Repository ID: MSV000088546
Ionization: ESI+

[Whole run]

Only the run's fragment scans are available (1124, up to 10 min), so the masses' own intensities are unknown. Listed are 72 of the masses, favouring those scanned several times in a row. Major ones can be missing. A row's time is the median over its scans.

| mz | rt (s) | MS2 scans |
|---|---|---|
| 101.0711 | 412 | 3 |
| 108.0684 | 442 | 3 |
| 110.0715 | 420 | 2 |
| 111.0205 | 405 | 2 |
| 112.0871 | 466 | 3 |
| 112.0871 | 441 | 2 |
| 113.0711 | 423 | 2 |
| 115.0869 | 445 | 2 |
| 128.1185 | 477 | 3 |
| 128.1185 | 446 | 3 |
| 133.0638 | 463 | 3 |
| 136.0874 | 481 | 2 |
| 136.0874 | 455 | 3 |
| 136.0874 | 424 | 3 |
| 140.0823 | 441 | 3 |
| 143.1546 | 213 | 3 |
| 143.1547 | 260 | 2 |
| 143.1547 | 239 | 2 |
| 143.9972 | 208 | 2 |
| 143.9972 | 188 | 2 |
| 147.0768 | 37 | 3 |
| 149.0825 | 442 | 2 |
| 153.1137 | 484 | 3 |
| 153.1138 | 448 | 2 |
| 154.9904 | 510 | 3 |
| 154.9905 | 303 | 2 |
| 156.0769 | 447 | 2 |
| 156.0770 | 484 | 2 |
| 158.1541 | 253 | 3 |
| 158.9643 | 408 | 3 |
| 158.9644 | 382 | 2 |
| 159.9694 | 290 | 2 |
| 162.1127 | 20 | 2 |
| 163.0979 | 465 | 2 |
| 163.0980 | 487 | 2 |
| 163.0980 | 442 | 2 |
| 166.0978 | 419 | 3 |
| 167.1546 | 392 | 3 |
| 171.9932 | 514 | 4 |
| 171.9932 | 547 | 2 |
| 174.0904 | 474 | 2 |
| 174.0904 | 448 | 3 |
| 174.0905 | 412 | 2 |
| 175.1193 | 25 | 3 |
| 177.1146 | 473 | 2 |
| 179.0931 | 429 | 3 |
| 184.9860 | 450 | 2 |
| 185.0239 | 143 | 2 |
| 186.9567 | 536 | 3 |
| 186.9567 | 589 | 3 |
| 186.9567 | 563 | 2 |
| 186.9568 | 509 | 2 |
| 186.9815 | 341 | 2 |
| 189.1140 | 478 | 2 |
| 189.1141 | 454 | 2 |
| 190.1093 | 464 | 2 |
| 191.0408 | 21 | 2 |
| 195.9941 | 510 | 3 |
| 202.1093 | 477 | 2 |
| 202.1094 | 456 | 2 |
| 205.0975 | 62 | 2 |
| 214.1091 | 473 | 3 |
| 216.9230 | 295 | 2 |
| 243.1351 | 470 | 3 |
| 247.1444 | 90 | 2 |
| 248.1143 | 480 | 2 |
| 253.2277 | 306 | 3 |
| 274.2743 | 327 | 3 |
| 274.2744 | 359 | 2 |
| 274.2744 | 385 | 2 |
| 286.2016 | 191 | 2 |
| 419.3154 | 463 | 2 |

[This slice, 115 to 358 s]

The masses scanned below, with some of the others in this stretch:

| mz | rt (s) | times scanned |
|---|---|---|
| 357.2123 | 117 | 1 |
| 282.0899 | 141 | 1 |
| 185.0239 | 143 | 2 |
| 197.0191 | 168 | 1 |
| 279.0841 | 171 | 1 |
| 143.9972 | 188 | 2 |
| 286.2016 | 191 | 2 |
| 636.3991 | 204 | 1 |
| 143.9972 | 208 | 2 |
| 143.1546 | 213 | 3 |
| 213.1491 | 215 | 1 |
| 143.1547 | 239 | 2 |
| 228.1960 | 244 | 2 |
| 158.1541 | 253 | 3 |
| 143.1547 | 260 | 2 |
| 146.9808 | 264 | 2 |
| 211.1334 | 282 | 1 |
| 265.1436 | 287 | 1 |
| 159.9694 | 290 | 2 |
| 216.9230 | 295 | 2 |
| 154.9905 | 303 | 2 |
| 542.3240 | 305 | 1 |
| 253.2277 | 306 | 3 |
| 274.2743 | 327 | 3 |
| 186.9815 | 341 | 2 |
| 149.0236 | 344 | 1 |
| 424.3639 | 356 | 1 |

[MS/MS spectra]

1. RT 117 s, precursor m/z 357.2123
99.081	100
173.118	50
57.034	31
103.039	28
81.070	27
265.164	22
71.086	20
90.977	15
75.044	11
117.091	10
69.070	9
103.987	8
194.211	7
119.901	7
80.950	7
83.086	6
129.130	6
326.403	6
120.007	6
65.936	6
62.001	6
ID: [M+H]+ of C15H32O9; best candidate, uncertain: CCC(COCC(O)CO)(COCC(O)CO)COCC(O)CO. Class: Glycerolipids.
Candidates for C15H32O9 [M+H]+, with the chance of each: 52% CCC(COCC(O)CO)(COCC(O)CO)COCC(O)CO | 4% 3-[5,6-bis(2,3-dihydroxypropoxy)hexoxy]propane-1,2-diol, OCC(O)COCCCCC(COCC(O)CO)OCC(O)CO | 4% CCC(COC(CO)CO)(COC(CO)CO)COC(CO)CO (in silico) | 40% none of these
Annotated peaks: m/z 57.034 C3H5O+ | m/z 69.070 C5H9+ | m/z 71.086 C5H11+ | m/z 75.044 C3H7O2+ | m/z 81.070 C6H9+ | m/z 83.086 C6H11+ | m/z 99.081 C6H11O+ | m/z 103.039 C4H7O3+ | m/z 117.091 C6H13O2+ | m/z 173.118 C9H17O3+ | m/z 265.164 C12H25O6+ loss of C3H8O3

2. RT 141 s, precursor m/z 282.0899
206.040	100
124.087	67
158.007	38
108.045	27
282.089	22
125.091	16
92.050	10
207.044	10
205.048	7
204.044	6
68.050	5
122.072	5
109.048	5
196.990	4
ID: Fragments with one fitting formula: 124.087 C6H10N3+, 108.045 C6H6NO+, 92.050 C6H6N+, 68.050 C4H6N+.

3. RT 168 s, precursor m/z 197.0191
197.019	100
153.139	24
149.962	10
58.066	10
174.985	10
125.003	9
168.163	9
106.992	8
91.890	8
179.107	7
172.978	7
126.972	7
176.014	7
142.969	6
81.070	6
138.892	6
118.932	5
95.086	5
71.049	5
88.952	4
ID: No confident match or formula.

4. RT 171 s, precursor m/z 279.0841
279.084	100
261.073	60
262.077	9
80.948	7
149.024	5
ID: Ion C12H16NaO6+, likely [M+Na]+ of C12H16O6; structure open.
Annotated peaks: m/z 149.024 C8H5O3+ | m/z 261.073 C12H14NaO5+ loss of H2O | m/z 279.084 C12H16NaO6+ precursor

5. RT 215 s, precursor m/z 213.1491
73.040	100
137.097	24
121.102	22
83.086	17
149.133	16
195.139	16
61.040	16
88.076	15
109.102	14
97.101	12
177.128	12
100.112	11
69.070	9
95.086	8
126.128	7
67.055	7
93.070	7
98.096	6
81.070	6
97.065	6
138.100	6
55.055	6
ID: Ion C12H21O3+, likely [M+H]+ of C12H20O3; structure open.

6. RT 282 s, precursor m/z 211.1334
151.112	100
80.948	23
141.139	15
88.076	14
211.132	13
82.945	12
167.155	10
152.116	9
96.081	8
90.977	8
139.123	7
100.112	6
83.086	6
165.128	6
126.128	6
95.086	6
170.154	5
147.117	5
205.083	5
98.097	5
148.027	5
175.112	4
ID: Tentative composition C12H19O3+.
Annotated peaks: m/z 83.086 C6H11+ | m/z 95.086 C7H11+ | m/z 147.117 C11H15+ loss of CH2O2 + H2O | m/z 151.112 C10H15O+ loss of C2H4O2 | m/z 165.128 C11H17O+ loss of CH2O2 | m/z 175.112 C12H15O+ loss of 2 H2O | m/z 211.132 C12H19O3+ precursor

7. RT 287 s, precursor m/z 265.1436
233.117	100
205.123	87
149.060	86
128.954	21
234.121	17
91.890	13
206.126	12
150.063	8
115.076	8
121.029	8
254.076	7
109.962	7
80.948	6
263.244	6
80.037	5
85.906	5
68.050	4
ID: Ion C15H21O4+, likely [M+H]+ of C15H20O4; structure open. Class: Organooxygen compounds. A better scan would help confirm this.
Candidates for C15H20O4 [M+H]+, with the chance of each: 7% methyl 6-(4-ethoxyphenyl)-6-oxohexanoate, CCOc1ccc(C(=O)CCCCC(=O)OC)cc1 | 3% CCOc1ccc(C(=O)CC(C)CC(=O)OC)cc1 (in silico) | 90% none of these
Annotated peaks: m/z 115.076 C6H11O2+ | m/z 121.029 C7H5O2+ | m/z 149.060 C9H9O2+ | m/z 205.123 C13H17O2+ loss of C2H4O2 | m/z 233.117 C14H17O3+ loss of CH4O

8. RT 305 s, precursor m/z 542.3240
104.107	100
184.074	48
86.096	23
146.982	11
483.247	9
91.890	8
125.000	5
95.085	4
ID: Probably LPC 20:5, C28H48NO7P, as [M+H]+.
Annotated peaks: m/z 86.096 C5H12N+ | m/z 95.085 C7H11+ | m/z 104.107 C5H14NO+ | m/z 125.000 C2H6O4P+ | m/z 184.074 C5H15NO4P+

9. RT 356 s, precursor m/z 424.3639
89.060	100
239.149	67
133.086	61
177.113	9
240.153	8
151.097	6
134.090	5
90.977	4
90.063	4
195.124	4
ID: [M+NH4]+ of C22H46O6; probably Laureth-5, CCCCCCCCCCCCOCCOCCOCCOCCOCCO or a near isomer. Class: Organooxygen compounds.
Candidates for C22H46O6 [M+NH4]+, with the chance of each: 49% Laureth-5, CCCCCCCCCCCCOCCOCCOCCOCCOCCO | 17% CCCCCCCCCCC(C)OCCOCCOCCOCCOCCO | 9% CCCCCCCCCC(CC)OCCOCCOCCOCCOCCO | 4% CCCCCCCC(CCCC)OCCOCCOCCOCCOCCO | 21% none of these
Annotated peaks: m/z 151.097 C6H15O4+ | m/z 195.124 C8H19O5+ | m/z 239.149 C10H23O6+

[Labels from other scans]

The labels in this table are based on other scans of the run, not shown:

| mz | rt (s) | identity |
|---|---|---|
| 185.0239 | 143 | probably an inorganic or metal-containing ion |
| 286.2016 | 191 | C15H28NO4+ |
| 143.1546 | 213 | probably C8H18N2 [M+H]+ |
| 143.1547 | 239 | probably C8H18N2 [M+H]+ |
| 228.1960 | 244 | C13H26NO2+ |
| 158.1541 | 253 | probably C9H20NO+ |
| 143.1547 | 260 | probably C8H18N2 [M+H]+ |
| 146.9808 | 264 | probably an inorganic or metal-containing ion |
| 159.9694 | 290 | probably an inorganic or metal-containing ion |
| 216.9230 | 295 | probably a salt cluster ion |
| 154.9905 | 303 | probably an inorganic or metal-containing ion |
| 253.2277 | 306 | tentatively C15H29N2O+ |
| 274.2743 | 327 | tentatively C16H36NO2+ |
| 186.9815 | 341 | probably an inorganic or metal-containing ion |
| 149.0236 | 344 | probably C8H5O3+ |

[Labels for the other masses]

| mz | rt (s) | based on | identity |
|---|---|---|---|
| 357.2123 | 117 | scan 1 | tentatively CCC(COCC(O)CO)(COCC(O)CO)COCC(O)CO, C15H32O9 [M+H]+, usually a lab contaminant |
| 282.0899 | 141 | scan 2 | not assigned |
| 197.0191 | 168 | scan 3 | not assigned |
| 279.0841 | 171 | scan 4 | probably C12H16O6 [M+Na]+ |
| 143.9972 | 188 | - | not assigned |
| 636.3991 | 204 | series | probably an ethoxylated polymer, one of a series 44.026 Da apart in neutral mass |
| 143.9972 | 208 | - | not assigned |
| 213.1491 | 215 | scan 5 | probably C12H20O3 [M+H]+ |
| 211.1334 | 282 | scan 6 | tentatively C12H19O3+ |
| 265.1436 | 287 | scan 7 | probably C15H20O4 [M+H]+ |
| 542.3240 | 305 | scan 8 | likely LPC 20:5, C28H48NO7P [M+H]+ |
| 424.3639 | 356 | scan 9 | likely Laureth-5 or an isomer, C22H46O6 [M+NH4]+, usually a lab contaminant |